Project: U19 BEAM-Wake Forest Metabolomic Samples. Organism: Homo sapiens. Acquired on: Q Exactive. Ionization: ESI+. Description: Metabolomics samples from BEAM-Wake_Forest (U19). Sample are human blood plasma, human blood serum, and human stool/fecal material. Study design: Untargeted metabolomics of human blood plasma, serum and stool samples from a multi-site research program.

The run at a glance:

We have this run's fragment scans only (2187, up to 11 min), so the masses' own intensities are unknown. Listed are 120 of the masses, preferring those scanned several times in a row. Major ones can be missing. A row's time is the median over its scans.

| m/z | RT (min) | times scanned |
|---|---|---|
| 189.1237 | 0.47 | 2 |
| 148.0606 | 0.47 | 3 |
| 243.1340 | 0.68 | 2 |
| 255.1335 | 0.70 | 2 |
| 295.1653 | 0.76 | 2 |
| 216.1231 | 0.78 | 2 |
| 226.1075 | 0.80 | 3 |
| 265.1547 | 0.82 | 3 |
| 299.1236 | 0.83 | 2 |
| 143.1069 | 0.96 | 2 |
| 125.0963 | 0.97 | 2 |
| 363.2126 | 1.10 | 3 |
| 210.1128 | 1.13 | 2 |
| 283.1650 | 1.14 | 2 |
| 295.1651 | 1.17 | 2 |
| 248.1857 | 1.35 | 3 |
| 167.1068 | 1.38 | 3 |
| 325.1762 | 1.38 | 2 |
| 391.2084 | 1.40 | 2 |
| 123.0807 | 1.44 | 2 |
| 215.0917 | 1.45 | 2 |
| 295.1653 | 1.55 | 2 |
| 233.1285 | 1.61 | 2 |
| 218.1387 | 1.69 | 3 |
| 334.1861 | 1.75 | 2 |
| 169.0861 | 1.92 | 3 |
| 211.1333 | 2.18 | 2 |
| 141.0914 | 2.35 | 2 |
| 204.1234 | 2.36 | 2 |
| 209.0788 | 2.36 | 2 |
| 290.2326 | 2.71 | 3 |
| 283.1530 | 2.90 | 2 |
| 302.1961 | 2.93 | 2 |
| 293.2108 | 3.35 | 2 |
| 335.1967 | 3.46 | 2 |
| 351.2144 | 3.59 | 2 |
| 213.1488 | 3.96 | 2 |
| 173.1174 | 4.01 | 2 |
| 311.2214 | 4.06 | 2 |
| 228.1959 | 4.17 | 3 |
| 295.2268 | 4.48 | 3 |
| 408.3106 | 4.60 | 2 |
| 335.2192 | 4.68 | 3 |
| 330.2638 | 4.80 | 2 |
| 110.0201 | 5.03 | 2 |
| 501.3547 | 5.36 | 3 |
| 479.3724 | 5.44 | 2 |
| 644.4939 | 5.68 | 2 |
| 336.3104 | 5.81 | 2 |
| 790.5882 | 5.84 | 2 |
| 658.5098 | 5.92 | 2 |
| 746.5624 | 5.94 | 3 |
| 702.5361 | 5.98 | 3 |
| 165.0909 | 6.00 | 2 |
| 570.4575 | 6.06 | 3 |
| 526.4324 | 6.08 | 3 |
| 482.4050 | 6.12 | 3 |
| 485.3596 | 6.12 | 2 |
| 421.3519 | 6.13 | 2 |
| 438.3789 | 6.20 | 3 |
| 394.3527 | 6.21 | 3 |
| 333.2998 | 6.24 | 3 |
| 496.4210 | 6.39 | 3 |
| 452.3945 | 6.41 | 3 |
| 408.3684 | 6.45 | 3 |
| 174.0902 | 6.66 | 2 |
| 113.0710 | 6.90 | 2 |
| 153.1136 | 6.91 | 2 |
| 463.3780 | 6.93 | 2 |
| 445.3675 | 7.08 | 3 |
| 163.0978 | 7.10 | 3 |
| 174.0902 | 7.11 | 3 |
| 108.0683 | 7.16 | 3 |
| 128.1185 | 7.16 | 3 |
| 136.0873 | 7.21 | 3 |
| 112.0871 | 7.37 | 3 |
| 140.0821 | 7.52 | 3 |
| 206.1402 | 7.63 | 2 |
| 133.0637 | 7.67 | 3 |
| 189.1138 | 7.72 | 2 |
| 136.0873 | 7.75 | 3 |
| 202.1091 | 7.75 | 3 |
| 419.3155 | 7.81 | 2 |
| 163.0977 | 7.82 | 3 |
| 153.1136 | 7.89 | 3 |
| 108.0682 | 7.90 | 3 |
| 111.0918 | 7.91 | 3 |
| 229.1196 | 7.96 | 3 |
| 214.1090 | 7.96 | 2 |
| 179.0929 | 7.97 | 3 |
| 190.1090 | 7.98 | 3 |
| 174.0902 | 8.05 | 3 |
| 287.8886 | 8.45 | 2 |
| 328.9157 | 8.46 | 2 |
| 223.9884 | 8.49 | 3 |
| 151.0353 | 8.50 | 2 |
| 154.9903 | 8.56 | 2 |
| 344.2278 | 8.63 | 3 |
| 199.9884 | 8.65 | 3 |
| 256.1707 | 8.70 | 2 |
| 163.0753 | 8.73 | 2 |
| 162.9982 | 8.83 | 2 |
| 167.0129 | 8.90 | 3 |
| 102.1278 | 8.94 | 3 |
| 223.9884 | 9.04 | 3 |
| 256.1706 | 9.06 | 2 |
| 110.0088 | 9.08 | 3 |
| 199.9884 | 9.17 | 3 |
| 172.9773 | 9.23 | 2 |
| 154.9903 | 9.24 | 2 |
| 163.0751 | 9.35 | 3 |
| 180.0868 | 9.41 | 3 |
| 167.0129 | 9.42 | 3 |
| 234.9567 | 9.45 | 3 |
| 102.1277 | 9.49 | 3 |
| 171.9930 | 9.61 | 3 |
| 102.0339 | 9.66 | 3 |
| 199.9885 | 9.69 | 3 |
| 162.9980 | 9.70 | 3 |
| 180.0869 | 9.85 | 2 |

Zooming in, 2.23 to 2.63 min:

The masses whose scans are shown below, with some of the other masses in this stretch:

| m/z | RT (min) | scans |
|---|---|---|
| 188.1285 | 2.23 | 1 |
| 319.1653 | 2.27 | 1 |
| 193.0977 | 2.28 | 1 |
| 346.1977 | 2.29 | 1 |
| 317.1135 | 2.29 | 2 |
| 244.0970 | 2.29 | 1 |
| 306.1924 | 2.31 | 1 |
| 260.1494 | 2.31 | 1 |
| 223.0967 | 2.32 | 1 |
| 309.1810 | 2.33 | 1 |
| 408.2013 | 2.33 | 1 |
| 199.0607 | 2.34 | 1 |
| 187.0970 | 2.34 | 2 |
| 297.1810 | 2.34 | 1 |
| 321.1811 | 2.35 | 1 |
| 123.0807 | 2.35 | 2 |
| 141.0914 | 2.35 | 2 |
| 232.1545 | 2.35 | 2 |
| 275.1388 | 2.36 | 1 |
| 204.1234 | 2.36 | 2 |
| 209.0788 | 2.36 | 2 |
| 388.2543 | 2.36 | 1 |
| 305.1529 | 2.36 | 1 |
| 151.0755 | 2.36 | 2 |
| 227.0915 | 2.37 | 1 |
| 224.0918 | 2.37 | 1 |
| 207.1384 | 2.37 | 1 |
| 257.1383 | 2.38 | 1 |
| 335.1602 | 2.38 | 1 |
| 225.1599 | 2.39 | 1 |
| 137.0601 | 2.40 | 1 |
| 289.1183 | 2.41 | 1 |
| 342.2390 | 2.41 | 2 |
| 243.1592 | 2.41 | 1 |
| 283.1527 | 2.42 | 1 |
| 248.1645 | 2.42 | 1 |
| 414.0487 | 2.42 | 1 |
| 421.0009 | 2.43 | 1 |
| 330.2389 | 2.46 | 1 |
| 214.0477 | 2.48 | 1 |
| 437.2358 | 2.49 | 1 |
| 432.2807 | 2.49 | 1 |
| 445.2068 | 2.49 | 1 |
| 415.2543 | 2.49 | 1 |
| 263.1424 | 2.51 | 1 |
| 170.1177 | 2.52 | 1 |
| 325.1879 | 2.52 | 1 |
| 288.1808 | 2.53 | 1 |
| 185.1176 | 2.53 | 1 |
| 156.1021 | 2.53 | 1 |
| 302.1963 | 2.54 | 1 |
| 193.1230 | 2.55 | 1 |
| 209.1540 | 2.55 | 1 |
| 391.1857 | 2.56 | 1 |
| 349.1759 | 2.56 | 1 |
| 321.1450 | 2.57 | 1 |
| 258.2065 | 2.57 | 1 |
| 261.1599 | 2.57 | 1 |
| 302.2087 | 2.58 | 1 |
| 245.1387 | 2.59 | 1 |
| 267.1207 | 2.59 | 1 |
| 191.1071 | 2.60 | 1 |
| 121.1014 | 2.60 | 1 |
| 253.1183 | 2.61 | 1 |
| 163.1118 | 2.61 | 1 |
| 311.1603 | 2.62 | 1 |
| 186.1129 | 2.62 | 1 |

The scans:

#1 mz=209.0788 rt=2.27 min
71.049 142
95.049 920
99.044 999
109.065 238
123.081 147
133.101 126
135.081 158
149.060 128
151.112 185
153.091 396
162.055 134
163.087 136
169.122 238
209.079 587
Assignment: Fragments with one fitting formula: 153.091 C9H13O2+, 123.081 C8H11O+, 109.065 C7H9O+, 99.044 C5H7O2+, 95.049 C6H7O+, 71.049 C4H7O+.

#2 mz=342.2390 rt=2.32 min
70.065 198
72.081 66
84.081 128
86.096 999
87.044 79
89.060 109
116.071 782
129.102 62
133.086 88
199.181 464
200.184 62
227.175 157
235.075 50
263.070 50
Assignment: [M+H]+ of C17H31N3O4; a weak lead is Ile-Ile-Pro, CCC(C)C(N)C(=O)NC(C(=O)N1CCCC1C(=O)O)C(C)CC or something close to it.
Ranked candidates for C17H31N3O4 [M+H]+:
- 0.25 Ile-Ile-Pro, CCC(C)C(N)C(=O)NC(C(=O)N1CCCC1C(=O)O)C(C)CC
- 0.08 Ile-Leu-Pro, CCC(C)C(N)C(=O)NC(CC(C)C)C(=O)N1CCCC1C(=O)O
- 0.05 Leu-Ile-Pro, CCC(C)C(NC(=O)C(N)CC(C)C)C(=O)N1CCCC1C(=O)O
- 0.05 Leu-Leu-Pro, CC(C)CC(N)C(=O)NC(CC(C)C)C(=O)N1CCCC1C(=O)O
- 0.57 none of these
Peak assignments:
- m/z 70.065 C4H8N+
- m/z 72.081 C4H10N+
- m/z 84.081 C5H10N+
- m/z 86.096 C5H12N+
- m/z 87.044 C4H7O2+
- m/z 116.071 C5H10NO2+
- m/z 129.102 C6H13N2O+
- m/z 199.181 C11H23N2O+
- m/z 227.175 C12H23N2O2+

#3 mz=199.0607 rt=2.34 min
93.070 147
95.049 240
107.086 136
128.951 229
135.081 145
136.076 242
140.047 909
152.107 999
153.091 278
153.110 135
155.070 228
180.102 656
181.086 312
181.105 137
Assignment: Tentative composition C9H11O5+. A better scan would help confirm this. Much of the strong signal is not assigned to this ion.

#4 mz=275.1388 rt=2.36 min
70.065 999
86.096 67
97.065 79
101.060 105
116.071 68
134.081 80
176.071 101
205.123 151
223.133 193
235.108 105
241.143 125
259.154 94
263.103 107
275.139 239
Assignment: Likely formula C15H18N2O3 ([M+H]+, ion C15H19N2O3+).
Peak assignments:
- m/z 70.065 C4H8N+
- m/z 86.096 C5H12N+
- m/z 97.065 C6H9O+
- m/z 101.060 C5H9O2+
- m/z 116.071 C5H10NO2+
- m/z 134.081 C5H12NO3+
- m/z 176.071 C10H10NO2+ (C5H9NO lost)
- m/z 205.123 C13H17O2+ (C2H2N2O lost)
- m/z 235.108 C12H15N2O3+ (C3H4 lost)
- m/z 275.139 C15H19N2O3+ (precursor)

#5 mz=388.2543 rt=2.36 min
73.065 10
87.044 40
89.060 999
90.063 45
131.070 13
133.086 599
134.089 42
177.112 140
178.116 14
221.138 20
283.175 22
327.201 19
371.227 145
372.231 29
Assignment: Likely Octaethylene glycol, OCCOCCOCCOCCOCCOCCOCCOCCO (C16H34O9, [M+NH4]+). Likely class: Organooxygen compounds.
Ranked candidates for C16H34O9 [M+NH4]+:
- 0.75 Octaethylene glycol, OCCOCCOCCOCCOCCOCCOCCOCCO
- 0.25 none of these
Peak assignments:
- m/z 89.060 C4H9O2+ from *CCOCCO
- m/z 133.086 C6H13O3+ from *CCOCCOCCO
- m/z 177.112 C8H17O4+ from *CCOCCOCCOCCO
- m/z 371.227 C16H35O9+ (NH3 lost)

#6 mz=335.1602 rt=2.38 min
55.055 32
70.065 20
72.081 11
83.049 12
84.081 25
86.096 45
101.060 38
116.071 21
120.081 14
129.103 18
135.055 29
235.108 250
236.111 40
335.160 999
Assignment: Tentative composition C17H23N2O5+. Another ion of the same compound would help confirm this.
Peak assignments:
- m/z 55.055 C4H7+
- m/z 70.065 C4H8N+
- m/z 72.081 C4H10N+
- m/z 83.049 C5H7O+
- m/z 84.081 C5H10N+
- m/z 86.096 C5H12N+
- m/z 101.060 C5H9O2+
- m/z 116.071 C5H10NO2+
- m/z 120.081 C8H10N+
- m/z 129.103 C6H13N2O+
- m/z 135.055 C7H7N2O+
- m/z 235.108 C12H15N2O3+
- m/z 335.160 C17H23N2O5+ (precursor)

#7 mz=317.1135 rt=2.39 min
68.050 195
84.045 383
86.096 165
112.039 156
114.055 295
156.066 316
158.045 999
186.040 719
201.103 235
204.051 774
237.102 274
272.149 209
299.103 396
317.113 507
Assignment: Likely formula C16H16N2O5 ([M+H]+, ion C16H17N2O5+). A better scan would help confirm this.
Ranked candidates for C16H16N2O5 [M+H]+:
- 0.11 O=C(O)C(O)C(O)CC(O)c1nccc2c1[nH]c1ccccc12 (in silico)
- 0.89 none of these
Peak assignments:
- m/z 68.050 C4H6N+
- m/z 84.045 C4H6NO+
- m/z 112.039 C5H6NO2+
- m/z 114.055 C5H8NO2+
- m/z 156.066 C7H10NO3+
- m/z 158.045 C6H8NO4+
- m/z 186.040 C7H8NO5+
- m/z 201.103 C12H13N2O+
- m/z 237.102 C15H13N2O+ (CH4O4 lost)
- m/z 299.103 C16H15N2O4+ (H2O lost)
- m/z 317.113 C16H17N2O5+ (precursor)

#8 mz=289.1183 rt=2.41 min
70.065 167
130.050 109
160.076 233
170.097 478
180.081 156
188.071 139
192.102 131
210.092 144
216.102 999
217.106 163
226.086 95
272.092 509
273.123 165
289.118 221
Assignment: [M+H]+ of C15H16N2O4; best candidate, uncertain: O=C(O)CCC1NC(C(=O)O)Cc2c1[nH]c1ccccc21. Likely class: Harmala alkaloids.
Ranked candidates for C15H16N2O4 [M+H]+:
- 0.55 O=C(O)CCC1NC(C(=O)O)Cc2c1[nH]c1ccccc21
- 0.04 O=C(O)CCC1(C(=O)O)NCCc2c1[nH]c1ccccc21
- 0.41 none of these
Peak assignments:
- m/z 70.065 C4H8N+
- m/z 130.050 C5H8NO3+
- m/z 160.076 C10H10NO+
- m/z 170.097 C12H12N+
- m/z 180.081 C13H10N+
- m/z 188.071 C11H10NO2+
- m/z 192.102 C11H14NO2+ (C4H3NO2 lost)
- m/z 210.092 C14H12NO+ (CH5NO3 lost)
- m/z 216.102 C13H14NO2+ (C2H3NO2 lost)
- m/z 226.086 C14H12NO2+ (CH5NO2 lost)
- m/z 272.092 C15H14NO4+ (NH3 lost)
- m/z 289.118 C15H17N2O4+ (precursor)

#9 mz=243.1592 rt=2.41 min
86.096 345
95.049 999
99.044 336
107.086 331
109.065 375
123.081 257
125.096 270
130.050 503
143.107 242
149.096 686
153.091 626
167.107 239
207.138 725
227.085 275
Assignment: Mass differences fit 2 H2O to 207.138. Fragments with one fitting formula: 153.091 C9H13O2+, 143.107 C8H15O2+, 125.096 C8H13O+, 123.081 C8H11O+, 109.065 C7H9O+, 107.086 C8H11+, 99.044 C5H7O2+, 95.049 C6H7O+, 86.096 C5H12N+.

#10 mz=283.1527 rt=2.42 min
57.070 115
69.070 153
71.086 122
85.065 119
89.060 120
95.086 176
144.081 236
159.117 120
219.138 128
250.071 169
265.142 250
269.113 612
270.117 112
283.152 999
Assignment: Mass differences fit H2O to 265.142, CH2O2 + H2O to 219.138. Fragments with one fitting formula: 159.117 C12H15+, 144.081 C10H10N+, 95.086 C7H11+, 89.060 C4H9O2+, 85.065 C5H9O+, 71.086 C5H11+, 69.070 C5H9+, 57.070 C4H9+.

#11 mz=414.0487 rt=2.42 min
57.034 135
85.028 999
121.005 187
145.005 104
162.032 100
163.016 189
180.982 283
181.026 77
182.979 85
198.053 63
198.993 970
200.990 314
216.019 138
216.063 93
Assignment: [M+NH4]+ of C12H19Cl3O8; probably Sucralose, OCC1OC(OC2(CCl)OC(CCl)C(O)C2O)C(O)C(O)C1Cl or a near isomer. Likely class: Organooxygen compounds.
Ranked candidates for C12H19Cl3O8 [M+NH4]+:
- 0.46 Sucralose, OCC1OC(OC2(CCl)OC(CCl)C(O)C2O)C(O)C(O)C1Cl
- 0.08 OCC1OC(CCl)(OC2OC(CCl)C(Cl)C(O)C2O)C(O)C1O
- 0.06 OC1C(CCl)OC(OC2(CCl)OC(CCl)C(O)C2O)C(O)C1O
- 0.05 OCC1(OC2OC(CCl)C(Cl)C(O)C2O)OC(CCl)C(O)C1O
- 0.35 none of these
Peak assignments:
- m/z 57.034 C3H5O+
- m/z 85.028 C4H5O2+
- m/z 121.005 C4H6ClO2+
- m/z 145.005 C6H6ClO2+
- m/z 162.032 C6H9ClNO2+
- m/z 163.016 C6H8ClO3+
- m/z 180.982 C6H7Cl2O2+
- m/z 181.026 C6H10ClO4+
- m/z 198.053 C6H13ClNO4+
- m/z 198.993 C6H9Cl2O3+
- m/z 216.019 C6H12Cl2NO3+
- m/z 216.063 C6H15ClNO5+

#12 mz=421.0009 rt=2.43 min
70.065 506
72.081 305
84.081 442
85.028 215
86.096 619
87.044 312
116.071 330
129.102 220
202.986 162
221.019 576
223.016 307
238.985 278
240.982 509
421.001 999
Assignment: Fragments with one fitting formula: 129.102 C6H13N2O+, 116.071 C5H10NO2+, 87.044 C4H7O2+, 86.096 C5H12N+, 85.028 C4H5O2+, 84.081 C5H10N+, 72.081 C4H10N+, 70.065 C4H8N+.

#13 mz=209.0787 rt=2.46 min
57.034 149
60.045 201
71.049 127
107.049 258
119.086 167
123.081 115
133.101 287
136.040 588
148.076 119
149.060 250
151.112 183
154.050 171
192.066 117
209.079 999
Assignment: Tentative composition C9H14NaO4+. Another ion of the same compound would help confirm this.

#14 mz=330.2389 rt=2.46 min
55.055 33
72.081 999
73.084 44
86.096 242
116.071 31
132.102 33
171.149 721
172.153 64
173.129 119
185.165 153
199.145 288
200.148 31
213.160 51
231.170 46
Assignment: Likely formula C16H31N3O4 ([M+H]+, ion C16H32N3O4+).
Ranked candidates for C16H31N3O4 [M+H]+:
- 0.29 Val-Val-Leu, CC(C)CC(NC(=O)C(NC(=O)C(N)C(C)C)C(C)C)C(=O)O
- 0.18 Val-Val-Ile, CCC(C)C(NC(=O)C(NC(=O)C(N)C(C)C)C(C)C)C(=O)O
- 0.53 none of these
Peak assignments:
- m/z 72.081 C4H10N+
- m/z 86.096 C5H12N+
- m/z 171.149 C9H19N2O+
- m/z 173.129 C8H17N2O2+
- m/z 185.165 C10H21N2O+
- m/z 199.145 C10H19N2O2+
- m/z 213.160 C11H21N2O2+
- m/z 231.170 C11H23N2O3+ (C5H9NO lost)

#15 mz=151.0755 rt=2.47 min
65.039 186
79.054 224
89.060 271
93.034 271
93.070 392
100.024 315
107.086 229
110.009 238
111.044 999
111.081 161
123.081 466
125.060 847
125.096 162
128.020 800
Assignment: Tentative composition C9H11O2+.
Peak assignments:
- m/z 65.039 C5H5+ (C4H6O2 lost)
- m/z 79.054 C6H7+ (C3H4O2 lost)
- m/z 93.034 C6H5O+ (C3H6O lost)
- m/z 93.070 C7H9+ (C2H2O2 lost)
- m/z 107.086 C8H11+ (CO2 lost)
- m/z 111.044 C6H7O2+ (C3H4 lost)
- m/z 123.081 C8H11O+ (CO lost)
- m/z 125.060 C7H9O2+ (C2H2 lost)

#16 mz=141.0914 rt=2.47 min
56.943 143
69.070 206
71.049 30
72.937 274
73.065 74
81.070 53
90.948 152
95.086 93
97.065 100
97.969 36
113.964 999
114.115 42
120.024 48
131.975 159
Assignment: Composition C8H13O2+; not identified further. A better scan would help confirm this. Much of the strong signal is not assigned to this ion.

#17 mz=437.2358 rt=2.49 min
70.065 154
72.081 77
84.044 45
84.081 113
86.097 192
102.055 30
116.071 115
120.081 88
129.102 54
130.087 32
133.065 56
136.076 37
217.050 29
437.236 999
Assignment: Fragments with one fitting formula: 136.076 C8H10NO+, 130.087 C6H12NO2+, 129.102 C6H13N2O+, 120.081 C8H10N+, 116.071 C5H10NO2+, 102.055 C4H8NO2+, 86.097 C5H12N+, 84.081 C5H10N+, 84.044 C4H6NO+, 72.081 C4H10N+, 70.065 C4H8N+.

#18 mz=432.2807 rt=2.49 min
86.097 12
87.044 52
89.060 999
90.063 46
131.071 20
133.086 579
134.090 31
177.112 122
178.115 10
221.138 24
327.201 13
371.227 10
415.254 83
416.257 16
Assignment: Likely Nonaethylene glycol, OCCOCCOCCOCCOCCOCCOCCOCCOCCO (C18H38O10, [M+NH4]+). Likely class: Organooxygen compounds.
Ranked candidates for C18H38O10 [M+NH4]+:
- 0.88 Nonaethylene glycol, OCCOCCOCCOCCOCCOCCOCCOCCOCCO
- 0.12 none of these
Peak assignments:
- m/z 87.044 C4H7O2+
- m/z 89.060 C4H9O2+ from *CCOCCO
- m/z 133.086 C6H13O3+ from *CCOCCOCCO
- m/z 177.112 C8H17O4+ from *CCOCCOCCOCCO
- m/z 415.254 C18H39O10+ (NH3 lost)

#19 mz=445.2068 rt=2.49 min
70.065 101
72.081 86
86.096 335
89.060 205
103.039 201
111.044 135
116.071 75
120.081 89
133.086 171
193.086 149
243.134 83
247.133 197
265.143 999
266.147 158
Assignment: Mass differences fit C6H12O6 to 265.143. Fragments with one fitting formula: 133.086 C6H13O3+, 120.081 C8H10N+, 116.071 C5H10NO2+, 111.044 C6H7O2+, 103.039 C4H7O3+, 89.060 C4H9O2+, 86.096 C5H12N+, 72.081 C4H10N+, 70.065 C4H8N+.

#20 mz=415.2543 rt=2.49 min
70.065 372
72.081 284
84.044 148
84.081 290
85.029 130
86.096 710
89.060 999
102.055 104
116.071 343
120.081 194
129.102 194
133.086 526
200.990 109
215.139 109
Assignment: Comes out with scan 18, and the two masses fit one molecule, C18H38O10, as [M+NH4]+ there and [M+H]+ here. Without that clue: Tentative composition C19H35N4O6+.
Peak assignments:
- m/z 70.065 C4H8N+
- m/z 72.081 C4H10N+
- m/z 84.044 C4H6NO+
- m/z 84.081 C5H10N+
- m/z 85.029 C4H5O2+
- m/z 86.096 C5H12N+
- m/z 89.060 C4H9O2+
- m/z 102.055 C4H8NO2+
- m/z 116.071 C5H10NO2+
- m/z 120.081 C8H10N+
- m/z 129.102 C6H13N2O+
- m/z 133.086 C6H13O3+
- m/z 215.139 C10H19N2O3+

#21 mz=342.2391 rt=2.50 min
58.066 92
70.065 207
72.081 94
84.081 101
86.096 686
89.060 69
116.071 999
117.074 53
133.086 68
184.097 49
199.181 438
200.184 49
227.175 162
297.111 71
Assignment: [M+H]+ of C17H31N3O4; a weak lead is Ile-Ile-Pro, CCC(C)C(N)C(=O)NC(C(=O)N1CCCC1C(=O)O)C(C)CC or something close to it.
Ranked candidates for C17H31N3O4 [M+H]+:
- 0.24 Ile-Ile-Pro, CCC(C)C(N)C(=O)NC(C(=O)N1CCCC1C(=O)O)C(C)CC
- 0.08 Ile-Leu-Pro, CCC(C)C(N)C(=O)NC(CC(C)C)C(=O)N1CCCC1C(=O)O
- 0.05 Leu-Ile-Pro, CCC(C)C(NC(=O)C(N)CC(C)C)C(=O)N1CCCC1C(=O)O
- 0.05 Leu-Leu-Pro, CC(C)CC(N)C(=O)NC(CC(C)C)C(=O)N1CCCC1C(=O)O
- 0.58 none of these
Peak assignments:
- m/z 58.066 C3H8N+
- m/z 70.065 C4H8N+
- m/z 72.081 C4H10N+
- m/z 84.081 C5H10N+
- m/z 86.096 C5H12N+
- m/z 116.071 C5H10NO2+
- m/z 184.097 C9H14NO3+
- m/z 199.181 C11H23N2O+
- m/z 227.175 C12H23N2O2+

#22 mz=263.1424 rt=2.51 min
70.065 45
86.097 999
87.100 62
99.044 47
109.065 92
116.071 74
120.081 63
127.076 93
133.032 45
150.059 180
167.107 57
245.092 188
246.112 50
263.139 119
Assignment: [M+H]+ of C11H22N2O3S; probably Leu-met, CSCCC(NC(=O)C(N)CC(C)C)C(=O)O or a near isomer. Likely class: Carboxylic acids and derivatives.
Ranked candidates for C11H22N2O3S [M+H]+:
- 0.35 Leu-met, CSCCC(NC(=O)C(N)CC(C)C)C(=O)O
- 0.05 H-Ile-Met-OH, CCC(C)C(N)C(=O)NC(CCSC)C(=O)O
- 0.60 none of these
Peak assignments:
- m/z 70.065 C4H8N+
- m/z 86.097 C5H12N+
- m/z 99.044 C5H7O2+
- m/z 109.065 C7H9O+
- m/z 116.071 C5H10NO2+
- m/z 120.081 C8H10N+
- m/z 127.076 C7H11O2+
- m/z 133.032 C5H9O2S+
- m/z 150.059 C5H12NO2S+
- m/z 167.107 C10H15O2+

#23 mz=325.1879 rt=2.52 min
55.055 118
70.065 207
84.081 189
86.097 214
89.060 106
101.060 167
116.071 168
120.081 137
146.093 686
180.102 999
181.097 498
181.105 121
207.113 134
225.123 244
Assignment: Fragments with one fitting formula: 146.093 C5H12N3O2+, 120.081 C8H10N+, 116.071 C5H10NO2+, 101.060 C5H9O2+, 89.060 C4H9O2+, 86.097 C5H12N+, 84.081 C5H10N+, 70.065 C4H8N+, 55.055 C4H7+.

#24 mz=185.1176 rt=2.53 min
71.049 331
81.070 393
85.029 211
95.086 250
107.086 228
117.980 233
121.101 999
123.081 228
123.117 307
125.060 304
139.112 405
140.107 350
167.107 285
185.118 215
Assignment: Mass differences fit H2O to 167.107, CH2O2 to 139.112, CH2O2 + H2O to 121.101. Fragments with one fitting formula: 140.107 C8H14NO+, 139.112 C9H15O+, 125.060 C7H9O2+, 123.117 C9H15+, 123.081 C8H11O+, 121.101 C9H13+, 107.086 C8H11+, 95.086 C7H11+, 85.029 C4H5O2+, 81.070 C6H9+, 71.049 C4H7O+.

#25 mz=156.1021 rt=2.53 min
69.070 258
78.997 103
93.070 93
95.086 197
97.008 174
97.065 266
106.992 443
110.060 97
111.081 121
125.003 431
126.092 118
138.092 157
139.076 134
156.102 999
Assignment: Likely formula C8H13NO2 ([M+H]+, ion C8H14NO2+).
Peak assignments:
- m/z 69.070 C5H9+ (C3H5NO2 lost)
- m/z 93.070 C7H9+ (CH5NO2 lost)
- m/z 95.086 C7H11+ (CH3NO2 lost)
- m/z 97.065 C6H9O+ (C2H5NO lost)
- m/z 110.060 C6H8NO+ (C2H6O lost)
- m/z 111.081 C7H11O+ (CH3NO lost)
- m/z 126.092 C7H12NO+ (CH2O lost)
- m/z 138.092 C8H12NO+ (H2O lost)
- m/z 139.076 C8H11O2+ (NH3 lost)
- m/z 156.102 C8H14NO2+ (precursor)

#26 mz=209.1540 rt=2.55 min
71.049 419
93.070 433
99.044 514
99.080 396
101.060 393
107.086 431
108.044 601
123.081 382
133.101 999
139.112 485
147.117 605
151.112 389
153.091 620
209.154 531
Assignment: Mass differences fit C4H8 to 153.091. Fragments with one fitting formula: 153.091 C9H13O2+, 151.112 C10H15O+, 147.117 C11H15+, 139.112 C9H15O+, 133.101 C10H13+, 123.081 C8H11O+, 107.086 C8H11+, 101.060 C5H9O2+, 99.080 C6H11O+, 99.044 C5H7O2+, 93.070 C7H9+, 71.049 C4H7O+.

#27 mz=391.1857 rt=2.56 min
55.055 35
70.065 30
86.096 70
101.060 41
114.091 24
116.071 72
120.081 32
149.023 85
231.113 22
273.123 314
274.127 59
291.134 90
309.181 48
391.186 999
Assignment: Fragments with one fitting formula: 120.081 C8H10N+, 116.071 C5H10NO2+, 114.091 C6H12NO+, 101.060 C5H9O2+, 86.096 C5H12N+, 70.065 C4H8N+, 55.055 C4H7+. Ranked ion formulas (unconfirmed): C20H27N2O6+, score 0.17.

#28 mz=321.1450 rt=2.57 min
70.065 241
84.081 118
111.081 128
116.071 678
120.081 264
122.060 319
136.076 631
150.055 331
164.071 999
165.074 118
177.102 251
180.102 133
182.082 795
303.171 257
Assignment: Tentative composition C16H21N2O5+. The call may need more than this one scan.
Peak assignments:
- m/z 70.065 C4H8N+
- m/z 84.081 C5H10N+
- m/z 111.081 C7H11O+
- m/z 116.071 C5H10NO2+
- m/z 120.081 C8H10N+
- m/z 122.060 C7H8NO+
- m/z 136.076 C8H10NO+
- m/z 150.055 C8H8NO2+
- m/z 164.071 C9H10NO2+
- m/z 177.102 C10H13N2O+
- m/z 180.102 C10H14NO2+
- m/z 182.082 C9H12NO3+

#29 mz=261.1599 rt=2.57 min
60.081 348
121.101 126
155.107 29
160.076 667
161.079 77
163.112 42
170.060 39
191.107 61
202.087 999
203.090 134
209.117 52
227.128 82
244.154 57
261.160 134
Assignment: [M]+ of C15H21N2O2; best candidate, uncertain: COC(=O)C(Cc1c[nH]c2ccccc12)[N+](C)(C)C.
Ranked candidates for C15H21N2O2 [M]+:
- 0.59 COC(=O)C(Cc1c[nH]c2ccccc12)[N+](C)(C)C
- 0.41 none of these
Peak assignments:
- m/z 60.081 C3H10N+
- m/z 121.101 C9H13+
- m/z 160.076 C10H10NO+
- m/z 163.112 C11H15O+ (C4H6N2O lost)
- m/z 191.107 C12H15O2+ (C3H6N2 lost)
- m/z 202.087 C12H12NO2+ (C3H9N lost)
- m/z 261.160 C15H21N2O2+ (precursor)

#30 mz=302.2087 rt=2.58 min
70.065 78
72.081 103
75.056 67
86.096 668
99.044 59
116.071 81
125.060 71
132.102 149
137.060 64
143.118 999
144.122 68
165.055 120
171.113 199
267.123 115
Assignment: Tentative composition C14H28N3O4+.
Peak assignments:
- m/z 70.065 C4H8N+
- m/z 72.081 C4H10N+
- m/z 75.056 C2H7N2O+
- m/z 86.096 C5H12N+
- m/z 99.044 C5H7O2+
- m/z 116.071 C5H10NO2+
- m/z 125.060 C7H9O2+
- m/z 132.102 C6H14NO2+
- m/z 137.060 C8H9O2+
- m/z 143.118 C7H15N2O+
- m/z 165.055 C9H9O3+
- m/z 171.113 C8H15N2O2+

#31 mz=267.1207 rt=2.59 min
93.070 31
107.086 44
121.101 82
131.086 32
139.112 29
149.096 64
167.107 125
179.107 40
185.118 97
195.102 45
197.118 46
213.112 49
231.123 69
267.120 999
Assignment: Likely formula C12H20O5 ([M+Na]+, ion C12H20NaO5+).
Peak assignments:
- m/z 93.070 C7H9+
- m/z 107.086 C8H11+
- m/z 121.101 C9H13+
- m/z 131.086 C10H11+
- m/z 139.112 C9H15O+
- m/z 149.096 C10H13O+
- m/z 167.107 C10H15O2+
- m/z 179.107 C11H15O2+
- m/z 185.118 C10H17O3+ (C2H3NaO2 lost)
- m/z 195.102 C11H15O3+
- m/z 197.118 C11H17O3+ (CH3NaO2 lost)
- m/z 213.112 C11H17O4+ (CH3NaO lost)
- m/z 231.123 C11H19O5+ (CHNa lost)
- m/z 267.120 C12H20NaO5+ (precursor)

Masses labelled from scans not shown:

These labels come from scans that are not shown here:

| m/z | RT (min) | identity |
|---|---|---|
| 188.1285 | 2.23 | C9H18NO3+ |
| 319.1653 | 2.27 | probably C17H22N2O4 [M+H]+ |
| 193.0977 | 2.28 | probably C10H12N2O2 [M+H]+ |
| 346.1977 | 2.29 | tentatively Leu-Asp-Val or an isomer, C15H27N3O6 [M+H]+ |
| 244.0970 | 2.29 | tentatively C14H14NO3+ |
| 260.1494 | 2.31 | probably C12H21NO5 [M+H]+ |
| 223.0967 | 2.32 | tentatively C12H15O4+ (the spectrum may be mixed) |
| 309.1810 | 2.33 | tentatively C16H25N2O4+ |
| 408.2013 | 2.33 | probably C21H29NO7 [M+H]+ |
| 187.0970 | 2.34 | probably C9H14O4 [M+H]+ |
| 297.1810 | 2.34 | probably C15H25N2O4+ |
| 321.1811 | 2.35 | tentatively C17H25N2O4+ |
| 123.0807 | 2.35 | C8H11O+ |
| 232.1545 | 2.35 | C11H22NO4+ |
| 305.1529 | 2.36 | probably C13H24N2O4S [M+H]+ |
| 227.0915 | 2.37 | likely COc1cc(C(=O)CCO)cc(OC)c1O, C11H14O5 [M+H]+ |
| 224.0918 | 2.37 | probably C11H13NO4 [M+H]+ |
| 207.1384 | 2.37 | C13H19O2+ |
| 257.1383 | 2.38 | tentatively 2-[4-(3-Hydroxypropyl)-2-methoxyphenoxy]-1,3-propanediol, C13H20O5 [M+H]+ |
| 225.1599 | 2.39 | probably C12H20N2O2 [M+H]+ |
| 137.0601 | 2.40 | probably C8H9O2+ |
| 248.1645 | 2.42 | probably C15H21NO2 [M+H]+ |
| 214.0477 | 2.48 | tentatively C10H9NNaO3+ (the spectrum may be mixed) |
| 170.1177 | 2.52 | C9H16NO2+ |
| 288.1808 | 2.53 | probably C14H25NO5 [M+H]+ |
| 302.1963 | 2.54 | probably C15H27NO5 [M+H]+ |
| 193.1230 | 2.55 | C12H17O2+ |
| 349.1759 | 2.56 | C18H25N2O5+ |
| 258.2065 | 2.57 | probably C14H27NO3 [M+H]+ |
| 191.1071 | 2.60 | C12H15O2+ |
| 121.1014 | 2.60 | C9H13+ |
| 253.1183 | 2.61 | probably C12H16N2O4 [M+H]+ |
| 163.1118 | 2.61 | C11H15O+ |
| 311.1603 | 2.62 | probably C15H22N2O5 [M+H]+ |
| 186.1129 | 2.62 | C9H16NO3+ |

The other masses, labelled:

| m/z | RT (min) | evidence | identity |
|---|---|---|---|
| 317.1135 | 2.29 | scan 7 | probably C16H16N2O5 [M+H]+ |
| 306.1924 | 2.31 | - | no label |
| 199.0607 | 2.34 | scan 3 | tentatively C9H11O5+ (the spectrum may be mixed) |
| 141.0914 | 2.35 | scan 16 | probably C8H13O2+ (the spectrum may be mixed) |
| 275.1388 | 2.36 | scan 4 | probably C15H18N2O3 [M+H]+ |
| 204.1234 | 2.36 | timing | probably [M+NH4]+ of the molecule that gives 187.0970 (C9H14O4) |
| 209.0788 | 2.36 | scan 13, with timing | probably [M+Na]+ of the molecule that gives 187.0970 (C9H14O4) |
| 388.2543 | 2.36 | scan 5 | likely Octaethylene glycol, C16H34O9 [M+NH4]+, usually a lab contaminant |
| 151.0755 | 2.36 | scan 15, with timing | probably [M+H-2H2O]+ of the molecule that gives 187.0970 (C9H14O4) |
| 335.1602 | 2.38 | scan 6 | tentatively C17H23N2O5+ |
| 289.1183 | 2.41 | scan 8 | tentatively O=C(O)CCC1NC(C(=O)O)Cc2c1[nH]c1ccccc21, C15H16N2O4 [M+H]+ |
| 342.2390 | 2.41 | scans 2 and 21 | tentatively Ile-Ile-Pro or an isomer, C17H31N3O4 [M+H]+ |
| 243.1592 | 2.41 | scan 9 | no label |
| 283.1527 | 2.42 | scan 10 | no label |
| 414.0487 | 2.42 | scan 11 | likely Sucralose or an isomer, C12H19Cl3O8 [M+NH4]+ |
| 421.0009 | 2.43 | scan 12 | no label |
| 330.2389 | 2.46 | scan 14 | probably C16H31N3O4 [M+H]+ |
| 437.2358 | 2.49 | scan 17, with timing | probably [M+Na]+ of the molecule that gives 432.2807 (likely Nonaethylene glycol), usually a lab contaminant |
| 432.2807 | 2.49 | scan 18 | likely Nonaethylene glycol, C18H38O10 [M+NH4]+, usually a lab contaminant |
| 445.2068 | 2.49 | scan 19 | no label |
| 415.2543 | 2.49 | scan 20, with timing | tentatively C19H35N4O6+, though it may just be [M+H]+ of the molecule that gives 432.2807 (likely Nonaethylene glycol), usually a lab contaminant |
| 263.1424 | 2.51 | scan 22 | likely Leu-met or an isomer, C11H22N2O3S [M+H]+ |
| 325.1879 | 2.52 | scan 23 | no label |
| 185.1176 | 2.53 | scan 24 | no label |
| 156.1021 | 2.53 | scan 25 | probably C8H13NO2 [M+H]+ |
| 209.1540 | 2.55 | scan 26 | no label |
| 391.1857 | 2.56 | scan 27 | no label |
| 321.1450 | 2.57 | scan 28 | tentatively C16H21N2O5+ |
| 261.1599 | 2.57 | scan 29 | tentatively COC(=O)C(Cc1c[nH]c2ccccc12)[N+](C)(C)C, C15H21N2O2 [M]+ |
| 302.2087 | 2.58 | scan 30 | tentatively C14H28N3O4+ |
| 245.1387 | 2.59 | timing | probably [M+H]+ of the molecule that gives 267.1207 (C12H20O5) |
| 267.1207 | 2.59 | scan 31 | probably C12H20O5 [M+Na]+ |

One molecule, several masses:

- At 2.34 min, 4 masses probably come from one molecule, C9H14O4: 187.0970 [M+H]+, 209.0788 [M+Na]+, 204.1234 [M+NH4]+ and 151.0755 [M+H-2H2O]+.
- At 2.49 min, 2 masses probably come from one molecule, likely Nonaethylene glycol (C18H38O10), usually a lab contaminant: 432.2807 [M+NH4]+ and 437.2358 [M+Na]+.
- At 2.59 min, 2 masses probably come from one molecule, C12H20O5: 267.1207 [M+Na]+ and 245.1387 [M+H]+.